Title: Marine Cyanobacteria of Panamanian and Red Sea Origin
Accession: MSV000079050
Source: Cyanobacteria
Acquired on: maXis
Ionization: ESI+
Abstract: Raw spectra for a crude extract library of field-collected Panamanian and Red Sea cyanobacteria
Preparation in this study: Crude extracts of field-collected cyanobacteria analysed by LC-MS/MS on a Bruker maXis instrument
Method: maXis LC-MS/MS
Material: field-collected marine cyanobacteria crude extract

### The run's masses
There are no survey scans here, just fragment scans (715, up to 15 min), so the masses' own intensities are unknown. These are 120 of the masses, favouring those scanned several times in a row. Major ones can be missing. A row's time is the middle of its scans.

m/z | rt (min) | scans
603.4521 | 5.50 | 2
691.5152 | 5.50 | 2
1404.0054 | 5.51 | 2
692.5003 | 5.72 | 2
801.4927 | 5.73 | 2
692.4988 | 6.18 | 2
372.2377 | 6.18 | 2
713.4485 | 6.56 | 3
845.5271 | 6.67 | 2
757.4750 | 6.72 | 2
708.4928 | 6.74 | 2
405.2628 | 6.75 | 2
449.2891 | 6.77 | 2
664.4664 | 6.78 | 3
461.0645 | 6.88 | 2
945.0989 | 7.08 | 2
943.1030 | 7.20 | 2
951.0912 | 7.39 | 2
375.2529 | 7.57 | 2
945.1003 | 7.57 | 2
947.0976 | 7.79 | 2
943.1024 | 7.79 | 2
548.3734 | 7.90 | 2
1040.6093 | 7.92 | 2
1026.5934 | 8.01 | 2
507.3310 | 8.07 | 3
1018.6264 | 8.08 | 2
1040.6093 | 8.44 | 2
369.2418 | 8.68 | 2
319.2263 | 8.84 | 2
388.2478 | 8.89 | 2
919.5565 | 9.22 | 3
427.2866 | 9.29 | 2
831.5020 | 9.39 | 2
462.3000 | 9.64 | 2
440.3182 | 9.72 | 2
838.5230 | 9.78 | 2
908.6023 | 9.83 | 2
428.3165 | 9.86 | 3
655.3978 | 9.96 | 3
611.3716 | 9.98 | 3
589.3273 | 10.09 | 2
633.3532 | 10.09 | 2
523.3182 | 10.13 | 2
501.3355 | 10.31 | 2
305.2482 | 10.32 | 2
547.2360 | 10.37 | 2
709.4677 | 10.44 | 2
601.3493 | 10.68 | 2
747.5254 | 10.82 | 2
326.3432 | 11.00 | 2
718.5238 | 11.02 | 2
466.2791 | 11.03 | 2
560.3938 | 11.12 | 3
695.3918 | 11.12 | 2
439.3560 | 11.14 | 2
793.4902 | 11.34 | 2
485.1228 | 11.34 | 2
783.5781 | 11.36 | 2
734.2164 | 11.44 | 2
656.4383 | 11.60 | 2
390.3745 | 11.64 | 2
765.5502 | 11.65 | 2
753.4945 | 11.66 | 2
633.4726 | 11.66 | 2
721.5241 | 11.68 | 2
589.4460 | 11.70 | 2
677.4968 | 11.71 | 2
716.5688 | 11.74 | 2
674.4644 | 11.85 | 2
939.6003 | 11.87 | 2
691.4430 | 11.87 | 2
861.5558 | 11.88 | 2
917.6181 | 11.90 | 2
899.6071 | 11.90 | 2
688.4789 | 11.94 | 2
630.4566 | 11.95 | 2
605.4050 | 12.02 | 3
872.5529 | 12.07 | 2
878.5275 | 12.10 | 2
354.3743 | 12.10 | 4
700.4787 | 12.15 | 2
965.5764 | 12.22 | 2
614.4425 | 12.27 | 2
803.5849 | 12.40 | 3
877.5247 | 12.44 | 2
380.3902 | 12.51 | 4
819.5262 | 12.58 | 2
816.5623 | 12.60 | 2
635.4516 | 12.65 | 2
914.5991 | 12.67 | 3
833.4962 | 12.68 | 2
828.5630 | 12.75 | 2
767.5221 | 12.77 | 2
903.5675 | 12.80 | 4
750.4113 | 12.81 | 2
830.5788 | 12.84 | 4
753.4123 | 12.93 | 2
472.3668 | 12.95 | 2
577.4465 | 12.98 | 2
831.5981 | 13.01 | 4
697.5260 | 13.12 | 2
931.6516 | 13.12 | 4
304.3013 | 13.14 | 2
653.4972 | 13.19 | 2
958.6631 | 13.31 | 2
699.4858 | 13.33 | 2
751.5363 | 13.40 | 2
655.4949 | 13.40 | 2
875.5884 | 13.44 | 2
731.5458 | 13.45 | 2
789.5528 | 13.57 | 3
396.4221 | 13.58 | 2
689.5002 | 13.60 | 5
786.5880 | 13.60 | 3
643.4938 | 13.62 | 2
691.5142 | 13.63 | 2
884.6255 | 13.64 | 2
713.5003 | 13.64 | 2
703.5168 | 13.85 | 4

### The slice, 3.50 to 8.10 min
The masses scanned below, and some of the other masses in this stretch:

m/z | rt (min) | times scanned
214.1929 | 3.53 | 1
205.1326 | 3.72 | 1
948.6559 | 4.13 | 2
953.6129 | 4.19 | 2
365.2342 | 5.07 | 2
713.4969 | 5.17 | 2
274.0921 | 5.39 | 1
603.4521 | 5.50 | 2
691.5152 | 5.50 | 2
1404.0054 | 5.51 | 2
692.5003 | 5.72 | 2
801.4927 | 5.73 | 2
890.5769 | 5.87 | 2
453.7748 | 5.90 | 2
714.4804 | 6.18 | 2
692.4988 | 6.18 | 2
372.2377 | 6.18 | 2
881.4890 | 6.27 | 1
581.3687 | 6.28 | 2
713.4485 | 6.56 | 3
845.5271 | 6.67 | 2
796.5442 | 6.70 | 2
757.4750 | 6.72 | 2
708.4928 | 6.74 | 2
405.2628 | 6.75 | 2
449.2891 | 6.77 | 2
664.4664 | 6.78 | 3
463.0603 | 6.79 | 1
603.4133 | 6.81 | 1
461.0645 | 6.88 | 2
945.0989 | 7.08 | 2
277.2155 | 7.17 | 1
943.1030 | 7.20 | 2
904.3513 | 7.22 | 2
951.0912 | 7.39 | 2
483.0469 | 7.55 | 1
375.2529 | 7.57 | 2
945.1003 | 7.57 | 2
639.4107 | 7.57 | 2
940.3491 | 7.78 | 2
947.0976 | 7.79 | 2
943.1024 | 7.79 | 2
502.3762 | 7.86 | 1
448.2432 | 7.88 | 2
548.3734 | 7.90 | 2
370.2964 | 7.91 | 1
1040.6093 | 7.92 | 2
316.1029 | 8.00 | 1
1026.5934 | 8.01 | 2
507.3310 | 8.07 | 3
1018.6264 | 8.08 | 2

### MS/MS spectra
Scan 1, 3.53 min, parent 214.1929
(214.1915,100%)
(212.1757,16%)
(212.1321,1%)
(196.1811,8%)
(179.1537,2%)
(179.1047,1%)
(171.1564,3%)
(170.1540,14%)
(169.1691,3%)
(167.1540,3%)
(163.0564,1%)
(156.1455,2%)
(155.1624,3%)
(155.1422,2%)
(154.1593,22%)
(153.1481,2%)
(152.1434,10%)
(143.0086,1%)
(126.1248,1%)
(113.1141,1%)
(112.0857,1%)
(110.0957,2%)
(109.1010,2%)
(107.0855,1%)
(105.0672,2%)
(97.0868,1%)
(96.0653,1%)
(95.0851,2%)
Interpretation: Best ion formula, uncertain: C11H24N3O+. This spectrum alone may not be enough to confirm it.
Assigned peaks:
- 95.0851 C7H11+
- 107.0855 C8H11+
- 109.1010 C8H13+
- 110.0957 C7H12N+
- 112.0857 C5H10N3+
- 152.1434 C10H18N+ (CH6N2O lost)
- 154.1593 C10H20N+ (CH4N2O lost)
- 155.1422 C10H19O+ (CH5N3 lost)
- 167.1540 C10H19N2+ (CH5NO lost)
- 169.1691 C10H21N2+ (CH3NO lost)
- 170.1540 C10H20NO+ (CH4N2 lost)
- 179.1537 C11H19N2+ (H2O + NH3 lost)
- 196.1811 C11H22N3+ (H2O lost)
- 214.1915 C11H24N3O+ (precursor)

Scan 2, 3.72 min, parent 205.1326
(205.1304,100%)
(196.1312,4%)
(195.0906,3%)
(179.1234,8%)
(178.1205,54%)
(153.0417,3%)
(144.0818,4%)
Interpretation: Composition C10H18N2NaO+; not identified further.
Assigned peaks:
- 178.1205 C9H17NNaO+ (HCN lost)
- 205.1304 C10H18N2NaO+ (precursor)

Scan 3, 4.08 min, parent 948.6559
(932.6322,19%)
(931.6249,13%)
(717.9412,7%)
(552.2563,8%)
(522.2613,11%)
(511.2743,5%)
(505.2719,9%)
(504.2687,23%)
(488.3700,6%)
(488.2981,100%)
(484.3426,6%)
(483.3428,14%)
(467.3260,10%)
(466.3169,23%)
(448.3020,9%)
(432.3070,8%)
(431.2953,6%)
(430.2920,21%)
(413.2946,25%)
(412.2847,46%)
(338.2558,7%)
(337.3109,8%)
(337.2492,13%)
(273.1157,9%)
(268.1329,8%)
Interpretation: Best ion formula, uncertain: C52H90N3O12+. This ion alone may not settle the call.
Assigned peaks:
- 268.1329 C17H18NO2+
- 337.3109 C22H41O2+
- 522.2613 C22H40N3O11+
- 552.2563 C26H38N3O10+
- 931.6249 C52H87N2O12+ (NH3 lost)

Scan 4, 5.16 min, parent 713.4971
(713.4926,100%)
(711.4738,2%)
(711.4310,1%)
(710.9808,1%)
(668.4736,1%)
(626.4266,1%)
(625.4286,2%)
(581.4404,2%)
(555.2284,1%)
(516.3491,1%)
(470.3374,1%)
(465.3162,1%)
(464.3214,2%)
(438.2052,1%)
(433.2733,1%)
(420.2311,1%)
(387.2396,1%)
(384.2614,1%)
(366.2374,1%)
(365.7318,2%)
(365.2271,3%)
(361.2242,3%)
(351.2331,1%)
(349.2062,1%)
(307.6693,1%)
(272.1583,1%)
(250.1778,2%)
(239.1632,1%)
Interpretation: Likely formula C37H66N6O6 ([M+Na]+, ion C37H66N6NaO6+). Class: Carboxylic acids and derivatives. This ion alone may not settle the call.
Assigned peaks:
- 420.2311 C21H35NNaO6+
- 668.4736 C36H63N5NaO5+ (CH3NO lost)
- 713.4926 C37H66N6NaO6+ (precursor)

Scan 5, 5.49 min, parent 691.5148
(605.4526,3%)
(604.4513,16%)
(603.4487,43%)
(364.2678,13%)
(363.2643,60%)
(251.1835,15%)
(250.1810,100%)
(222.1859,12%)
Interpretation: Likely formula C37H66N6O6 ([M+H]+, ion C37H67N6O6+). Class: Carboxylic acids and derivatives.
Assigned peaks:
- 222.1859 C14H24NO+
- 250.1810 C15H24NO2+
- 603.4487 C34H59N4O5+ (C3H8N2O lost)
Possible structures for C37H66N6O6 [M+H]+ (probability):
- Almiramide D, C#CCCCCC(C)C(=O)N(C)C(C(=O)N(C)C(C(=O)NC(C(=O)N(C)C(C(=O)NC(C)C(N)=O)C(C)CC)C(C)CC)C(C)C)C(C)C, p=0.53
- not listed, p=0.47

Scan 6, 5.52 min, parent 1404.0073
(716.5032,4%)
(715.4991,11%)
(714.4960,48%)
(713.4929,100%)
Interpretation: Appears at about the same time as scan 5, and together they fit one molecule, C37H66N6O6, as [M+H]+ there and [2M+Na]+ here. The ion is then C74H132N12NaO12+.

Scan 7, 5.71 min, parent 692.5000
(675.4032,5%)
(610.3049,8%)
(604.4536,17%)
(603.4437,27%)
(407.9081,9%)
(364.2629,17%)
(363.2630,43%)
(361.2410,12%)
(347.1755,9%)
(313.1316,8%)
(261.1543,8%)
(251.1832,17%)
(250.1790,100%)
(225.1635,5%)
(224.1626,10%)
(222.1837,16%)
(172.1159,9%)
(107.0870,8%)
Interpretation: Likely formula C37H65N5O7 ([M+H]+, ion C37H66N5O7+). Class: Carboxylic acids and derivatives.
Assigned peaks:
- 107.0870 C8H11+
- 225.1635 C17H21+
- 261.1543 C10H21N4O4+
Possible structures for C37H65N5O7 [M+H]+ (probability):
- C#CCCCCC(C)C(=O)N(C)C(C(=O)N(C)C(C(=O)NC(C(=O)N(C)C(C(=O)NC(C)C(=O)O)C(C)CC)C(C)CC)C(C)C)C(C)C (in silico), p=0.22
- not listed, p=0.78

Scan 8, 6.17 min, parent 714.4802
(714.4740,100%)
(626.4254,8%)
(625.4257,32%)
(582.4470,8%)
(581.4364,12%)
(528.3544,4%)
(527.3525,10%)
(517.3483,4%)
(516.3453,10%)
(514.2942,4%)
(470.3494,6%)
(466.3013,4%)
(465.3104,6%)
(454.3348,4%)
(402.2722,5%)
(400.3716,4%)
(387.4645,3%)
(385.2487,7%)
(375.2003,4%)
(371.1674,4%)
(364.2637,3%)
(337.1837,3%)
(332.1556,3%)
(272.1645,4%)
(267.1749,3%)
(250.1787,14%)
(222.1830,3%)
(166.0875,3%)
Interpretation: Likely formula C37H65N5O7 ([M+Na]+, ion C37H65N5NaO7+). Class: Carboxylic acids and derivatives. This ion alone may not settle the call.
Assigned peaks:
- 166.0875 C9H12NO2+
- 400.3716 C26H46N3+
- 714.4740 C37H65N5NaO7+ (precursor)

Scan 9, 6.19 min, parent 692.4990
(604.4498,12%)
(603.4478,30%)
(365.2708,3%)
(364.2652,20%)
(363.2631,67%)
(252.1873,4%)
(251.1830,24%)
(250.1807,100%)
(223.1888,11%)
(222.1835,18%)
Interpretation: Comes out with scan 8, and together they fit one molecule, C37H65N5O7, as [M+Na]+ there and [M+H]+ here. That would make the ion C37H66N5O7+.
Assigned peaks:
- 250.1807 C15H24NO2+
- 603.4478 C34H59N4O5+ (C3H7NO2 lost)
Possible structures for C37H65N5O7 [M+H]+ (probability):
- C#CCCCCC(C)C(=O)N(C)C(C(=O)N(C)C(C(=O)NC(C(=O)N(C)C(C(=O)NC(C)C(=O)O)C(C)CC)C(C)CC)C(C)C)C(C)C (in silico), p=0.22
- not listed, p=0.78

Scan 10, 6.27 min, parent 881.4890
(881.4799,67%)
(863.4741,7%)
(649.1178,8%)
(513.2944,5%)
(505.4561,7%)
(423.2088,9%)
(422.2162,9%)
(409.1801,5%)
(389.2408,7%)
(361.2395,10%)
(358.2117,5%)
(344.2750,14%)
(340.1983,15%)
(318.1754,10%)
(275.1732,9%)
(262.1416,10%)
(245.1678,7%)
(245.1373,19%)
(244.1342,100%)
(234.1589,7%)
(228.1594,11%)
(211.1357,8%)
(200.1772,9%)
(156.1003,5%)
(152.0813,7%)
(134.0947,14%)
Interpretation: Best ion formula, uncertain: C46H69N6O9S+.
Assigned peaks:
- 134.0947 C9H12N+
- 152.0813 C7H10N3O+
- 228.1594 C12H22NO3+
- 344.2750 C18H38N3OS+
- 863.4741 C46H67N6O8S+ (H2O lost)
- 881.4799 C46H69N6O9S+ (precursor)
Possible structures for C46H68N6O9S [M+H]+ (probability):
- Carriebowmide, CCCC1NC(=O)C(C)NC(=O)C(CC(C)C)N(C)C(=O)C(Cc2ccccc2)NC(=O)C(CC[S+](C)[O-])NC(=O)C(Cc2ccccc2)N(C)C(=O)C(C(C)C)OC(=O)C1C, p=0.38
- not listed, p=0.62

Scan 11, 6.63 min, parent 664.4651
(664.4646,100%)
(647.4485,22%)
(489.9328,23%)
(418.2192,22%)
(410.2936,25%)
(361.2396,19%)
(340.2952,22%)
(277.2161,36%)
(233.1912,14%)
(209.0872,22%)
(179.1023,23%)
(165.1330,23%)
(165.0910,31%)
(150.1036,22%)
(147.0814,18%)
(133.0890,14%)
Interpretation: Composition C34H66NO11+; not identified further. Class: Benzene and substituted derivatives. This scan alone may not settle the call.
Assigned peaks:
- 147.0814 C10H11O+
- 165.0910 C10H13O2+
- 233.1912 C16H25O+
- 277.2161 C18H29O2+
- 361.2396 C22H33O4+
- 664.4646 C34H66NO11+ (precursor)

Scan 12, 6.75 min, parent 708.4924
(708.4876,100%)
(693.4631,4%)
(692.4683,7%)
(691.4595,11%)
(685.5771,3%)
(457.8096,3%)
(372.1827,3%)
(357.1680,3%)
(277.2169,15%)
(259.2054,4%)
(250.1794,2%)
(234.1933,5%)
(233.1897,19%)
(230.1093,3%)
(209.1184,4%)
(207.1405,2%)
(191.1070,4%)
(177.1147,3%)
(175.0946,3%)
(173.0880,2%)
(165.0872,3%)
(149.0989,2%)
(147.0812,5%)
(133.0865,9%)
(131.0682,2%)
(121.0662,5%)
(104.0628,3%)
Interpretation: Composition C36H70NO12+; not identified further.
Assigned peaks:
- 121.0662 C8H9O+
- 133.0865 C6H13O3+
- 147.0812 C10H11O+
- 175.0946 C8H15O4+
- 191.1070 C12H15O2+
- 207.1405 C13H19O2+
- 209.1184 C12H17O3+
- 233.1897 C16H25O+
- 250.1794 C15H24NO2+
- 259.2054 C18H27O+
- 277.2169 C18H29O2+
- 691.4595 C36H67O12+ (NH3 lost)
- 708.4876 C36H70NO12+ (precursor)

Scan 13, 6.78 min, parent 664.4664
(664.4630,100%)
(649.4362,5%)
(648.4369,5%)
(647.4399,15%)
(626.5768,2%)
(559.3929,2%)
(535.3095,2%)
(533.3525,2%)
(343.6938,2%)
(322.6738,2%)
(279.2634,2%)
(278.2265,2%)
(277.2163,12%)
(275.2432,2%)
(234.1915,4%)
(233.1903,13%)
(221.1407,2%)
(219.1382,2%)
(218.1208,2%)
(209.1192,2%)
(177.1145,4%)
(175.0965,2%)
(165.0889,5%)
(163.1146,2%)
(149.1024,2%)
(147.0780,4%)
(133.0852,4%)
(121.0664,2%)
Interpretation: Composition C34H66NO11+; not identified further. Class: Benzene and substituted derivatives.
Assigned peaks:
- 121.0664 C8H9O+
- 133.0852 C6H13O3+
- 175.0965 C8H15O4+
- 209.1192 C12H17O3+
- 219.1382 C14H19O2+
- 233.1903 C16H25O+
- 277.2163 C18H29O2+
- 533.3525 C31H49O7+
- 535.3095 C26H47O11+
- 647.4399 C34H63O11+ (NH3 lost)
- 648.4369 C33H62NO11+ (CH4 lost)
- 664.4630 C34H66NO11+ (precursor)

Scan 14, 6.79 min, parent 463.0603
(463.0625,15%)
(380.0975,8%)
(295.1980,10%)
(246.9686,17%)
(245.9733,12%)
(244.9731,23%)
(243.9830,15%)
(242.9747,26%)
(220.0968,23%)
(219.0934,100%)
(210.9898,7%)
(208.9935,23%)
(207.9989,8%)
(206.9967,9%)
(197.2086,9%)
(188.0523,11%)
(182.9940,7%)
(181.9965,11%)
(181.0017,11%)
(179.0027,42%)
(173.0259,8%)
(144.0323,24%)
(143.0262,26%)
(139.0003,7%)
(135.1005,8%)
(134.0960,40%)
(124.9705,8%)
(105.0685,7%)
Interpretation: Best ion formula, uncertain: C20H24Cl3N2O2S+. The selected precursor is its M+2 isotope peak.

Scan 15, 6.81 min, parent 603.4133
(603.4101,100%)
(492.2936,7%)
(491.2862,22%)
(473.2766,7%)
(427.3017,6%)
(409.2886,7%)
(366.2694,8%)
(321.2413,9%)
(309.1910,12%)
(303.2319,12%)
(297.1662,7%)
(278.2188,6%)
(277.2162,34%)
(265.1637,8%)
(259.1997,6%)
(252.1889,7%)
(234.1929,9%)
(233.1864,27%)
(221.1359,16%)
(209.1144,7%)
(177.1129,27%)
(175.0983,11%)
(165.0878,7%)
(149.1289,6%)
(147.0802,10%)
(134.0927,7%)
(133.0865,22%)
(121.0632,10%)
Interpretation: Composition C32H59O10+; not identified further. This ion alone may not settle the call.
Assigned peaks:
- 121.0632 C8H9O+
- 133.0865 C6H13O3+
- 147.0802 C10H11O+
- 175.0983 C8H15O4+
- 177.1129 C8H17O4+
- 221.1359 C10H21O5+
- 265.1637 C12H25O6+
- 277.2162 C18H29O2+
- 297.1662 C23H21+
- 303.2319 C20H31O2+
- 309.1910 C14H29O7+
- 321.2413 C20H33O3+
- 427.3017 C24H43O6+
- 473.2766 C24H41O9+
- 491.2862 C24H43O10+
- 603.4101 C32H59O10+ (precursor)

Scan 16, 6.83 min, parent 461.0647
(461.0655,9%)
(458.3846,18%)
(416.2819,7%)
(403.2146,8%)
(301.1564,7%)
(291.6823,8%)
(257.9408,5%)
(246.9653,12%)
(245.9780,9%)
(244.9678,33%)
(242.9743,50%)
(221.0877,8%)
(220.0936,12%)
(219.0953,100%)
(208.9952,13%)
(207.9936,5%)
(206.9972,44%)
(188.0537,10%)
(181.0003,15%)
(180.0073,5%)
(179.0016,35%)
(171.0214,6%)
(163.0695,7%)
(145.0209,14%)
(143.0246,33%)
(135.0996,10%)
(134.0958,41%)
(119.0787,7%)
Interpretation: Likely Barbamide, COC(=CC(=O)N(C)C(Cc1ccccc1)c1nccs1)CC(C)C(Cl)(Cl)Cl (C20H23Cl3N2O2S, [M+H]+).
Assigned peaks:
- 134.0958 C9H12N+
- 188.0537 C11H10NS+
- 220.0936 C10H19ClNS+
- 461.0655 C20H24Cl3N2O2S+ (precursor)
Possible structures for C20H23Cl3N2O2S [M+H]+ (probability):
- Barbamide, COC(=CC(=O)N(C)C(Cc1ccccc1)c1nccs1)CC(C)C(Cl)(Cl)Cl, p=0.74
- not listed, p=0.26

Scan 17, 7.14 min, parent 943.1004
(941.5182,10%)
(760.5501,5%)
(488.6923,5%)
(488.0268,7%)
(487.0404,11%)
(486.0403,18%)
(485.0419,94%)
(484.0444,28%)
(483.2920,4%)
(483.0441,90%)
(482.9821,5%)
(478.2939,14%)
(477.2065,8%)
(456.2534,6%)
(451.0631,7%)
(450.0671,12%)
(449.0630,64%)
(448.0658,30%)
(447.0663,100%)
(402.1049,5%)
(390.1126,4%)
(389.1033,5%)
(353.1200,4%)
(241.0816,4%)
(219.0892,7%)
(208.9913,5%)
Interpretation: Best ion formula, uncertain: C40H46Cl6N4NaO4S2+.

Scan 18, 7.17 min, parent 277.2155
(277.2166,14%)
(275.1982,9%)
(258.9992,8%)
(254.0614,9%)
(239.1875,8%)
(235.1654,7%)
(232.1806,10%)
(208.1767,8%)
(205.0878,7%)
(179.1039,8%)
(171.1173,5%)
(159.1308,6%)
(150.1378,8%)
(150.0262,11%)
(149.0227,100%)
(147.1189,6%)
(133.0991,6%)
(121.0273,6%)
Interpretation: Best ion formula, uncertain: C18H29O2+. This ion alone may not settle the call. Some main peaks are unassigned, so the spectrum may be mixed.

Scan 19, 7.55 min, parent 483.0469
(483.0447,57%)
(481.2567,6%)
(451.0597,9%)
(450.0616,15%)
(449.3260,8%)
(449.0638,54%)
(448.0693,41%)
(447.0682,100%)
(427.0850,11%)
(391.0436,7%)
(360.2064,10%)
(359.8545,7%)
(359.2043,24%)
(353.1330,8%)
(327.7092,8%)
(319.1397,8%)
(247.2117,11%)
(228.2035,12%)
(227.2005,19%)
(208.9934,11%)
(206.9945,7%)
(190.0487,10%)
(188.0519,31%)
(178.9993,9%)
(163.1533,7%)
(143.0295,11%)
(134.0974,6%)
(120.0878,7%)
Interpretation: [M+Na]+ of C20H23Cl3N2O2S; best candidate, uncertain: Barbamide, COC(=CC(=O)N(C)C(Cc1ccccc1)c1nccs1)CC(C)C(Cl)(Cl)Cl.

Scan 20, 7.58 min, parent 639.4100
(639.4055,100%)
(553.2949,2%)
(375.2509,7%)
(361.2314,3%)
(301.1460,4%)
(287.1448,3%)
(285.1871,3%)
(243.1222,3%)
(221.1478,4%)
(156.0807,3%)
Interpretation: [M+Na]+ of C33H60O10; a weak lead is Nonoxynol-9, CCCCCCCCCc1ccc(OCCOCCOCCOCCOCCOCCOCCOCCOCCO)cc1 or something close to it. This ion alone may not settle the call.
Assigned peaks:
- 285.1871 C19H25O2+
- 361.2314 C20H34NaO4+
- 375.2509 C21H36NaO4+
- 553.2949 C27H46NaO10+ (C6H14 lost)
- 639.4055 C33H60NaO10+ (precursor)

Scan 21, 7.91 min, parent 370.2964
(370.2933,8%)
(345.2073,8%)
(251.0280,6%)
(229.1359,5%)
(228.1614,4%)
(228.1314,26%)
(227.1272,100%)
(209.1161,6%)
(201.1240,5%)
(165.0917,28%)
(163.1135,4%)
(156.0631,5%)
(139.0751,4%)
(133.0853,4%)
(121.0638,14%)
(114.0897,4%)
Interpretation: [M+NH4]+ of C21H36O4; a weak lead is CCCCCCC(C)(C)c1ccc(OCCOCCOCCO)cc1 or something close to it.
Assigned peaks:
- 121.0638 C8H9O+
- 165.0917 C10H13O2+
- 227.1272 C12H19O4+
- 370.2933 C21H40NO4+ (precursor)
Possible structures for C21H36O4 [M+NH4]+ (probability):
- CCCCCCC(C)(C)c1ccc(OCCOCCOCCO)cc1, p=0.43
- 2-[2-[2-(4-nonylphenoxy)ethoxy]ethoxy]ethanol, CCCCCCCCCc1ccc(OCCOCCOCCO)cc1, p=0.03
- not listed, p=0.54

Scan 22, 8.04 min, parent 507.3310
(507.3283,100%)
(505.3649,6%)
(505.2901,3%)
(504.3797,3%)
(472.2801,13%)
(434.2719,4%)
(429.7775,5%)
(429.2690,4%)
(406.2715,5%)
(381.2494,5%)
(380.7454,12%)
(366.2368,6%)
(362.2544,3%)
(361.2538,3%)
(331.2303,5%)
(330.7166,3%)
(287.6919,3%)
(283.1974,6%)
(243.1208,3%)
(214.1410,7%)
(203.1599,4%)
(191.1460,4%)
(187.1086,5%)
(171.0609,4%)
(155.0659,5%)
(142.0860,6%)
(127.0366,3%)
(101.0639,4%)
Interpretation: Best ion formula, uncertain: C29H47O7+. This scan alone may not settle the call.

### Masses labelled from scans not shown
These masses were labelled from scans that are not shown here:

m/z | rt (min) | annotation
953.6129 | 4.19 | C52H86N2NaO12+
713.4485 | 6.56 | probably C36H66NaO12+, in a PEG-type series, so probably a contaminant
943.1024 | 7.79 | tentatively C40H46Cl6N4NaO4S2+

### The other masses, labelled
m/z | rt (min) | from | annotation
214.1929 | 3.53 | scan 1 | tentatively C11H24N3O+
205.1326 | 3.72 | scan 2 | C10H18N2NaO+
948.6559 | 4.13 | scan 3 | tentatively C52H90N3O12+
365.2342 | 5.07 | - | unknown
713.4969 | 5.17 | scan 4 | probably C37H66N6O6 [M+Na]+
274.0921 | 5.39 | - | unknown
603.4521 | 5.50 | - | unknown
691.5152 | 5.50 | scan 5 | probably C37H66N6O6 [M+H]+
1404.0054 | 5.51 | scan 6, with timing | probably [2M+Na]+ of the molecule that gives 691.5152 (C37H66N6O6)
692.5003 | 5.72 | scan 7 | probably C37H65N5O7 [M+H]+
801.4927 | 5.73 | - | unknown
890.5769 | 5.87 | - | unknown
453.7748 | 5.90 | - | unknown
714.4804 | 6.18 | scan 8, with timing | probably [M+Na]+ of the molecule that gives 692.4988 (C37H65N5O7)
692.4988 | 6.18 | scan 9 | probably C37H65N5O7 [M+H]+
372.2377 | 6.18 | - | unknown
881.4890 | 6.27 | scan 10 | tentatively C46H69N6O9S+
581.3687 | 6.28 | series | probably a PEG-type polymer or detergent, in a series with steps of C2H4O
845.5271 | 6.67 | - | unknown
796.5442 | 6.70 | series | probably a PEG-type polymer or detergent, in a series with steps of C2H4O
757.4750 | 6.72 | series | probably a PEG-type polymer or detergent, in a series with steps of C2H4O
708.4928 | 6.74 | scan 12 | C36H70NO12+, in a PEG-type series, so probably a contaminant
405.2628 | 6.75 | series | probably a PEG-type polymer or detergent, in a series with steps of C2H4O
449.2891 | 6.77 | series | probably a PEG-type polymer or detergent, in a series with steps of C2H4O
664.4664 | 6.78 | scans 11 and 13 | probably C34H66NO11+, in a PEG-type series, so probably a contaminant
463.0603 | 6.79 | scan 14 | perhaps an isotope peak of C20H24Cl3N2O2S+
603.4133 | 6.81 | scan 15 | probably C32H59O10+
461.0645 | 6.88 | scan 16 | likely Barbamide, C20H23Cl3N2O2S [M+H]+
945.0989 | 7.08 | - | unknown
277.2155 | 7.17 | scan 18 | tentatively C18H29O2+ (the spectrum may be mixed)
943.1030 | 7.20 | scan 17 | tentatively C40H46Cl6N4NaO4S2+
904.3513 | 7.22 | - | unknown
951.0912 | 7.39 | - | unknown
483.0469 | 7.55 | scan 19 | tentatively Barbamide, C20H23Cl3N2O2S [M+Na]+
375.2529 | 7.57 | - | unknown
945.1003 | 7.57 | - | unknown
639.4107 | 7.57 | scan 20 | tentatively Nonoxynol-9 or an isomer, C33H60O10 [M+Na]+, usually a lab contaminant
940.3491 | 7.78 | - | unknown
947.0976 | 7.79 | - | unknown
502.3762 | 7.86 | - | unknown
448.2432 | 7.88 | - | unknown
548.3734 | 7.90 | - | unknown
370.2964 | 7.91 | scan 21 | tentatively CCCCCCC(C)(C)c1ccc(OCCOCCOCCO)cc1 or an isomer, C21H36O4 [M+NH4]+, usually a lab contaminant
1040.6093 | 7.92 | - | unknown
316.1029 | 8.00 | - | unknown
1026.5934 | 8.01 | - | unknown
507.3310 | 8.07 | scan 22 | tentatively C29H47O7+
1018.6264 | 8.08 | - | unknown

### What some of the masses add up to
- At 5.50 min, 2 masses probably come from one molecule, C37H66N6O6: 691.5152 [M+H]+ and 1404.0054 [2M+Na]+.
- At 6.18 min, 2 masses probably come from one molecule, C37H65N5O7: 692.4988 [M+H]+ and 714.4804 [M+Na]+.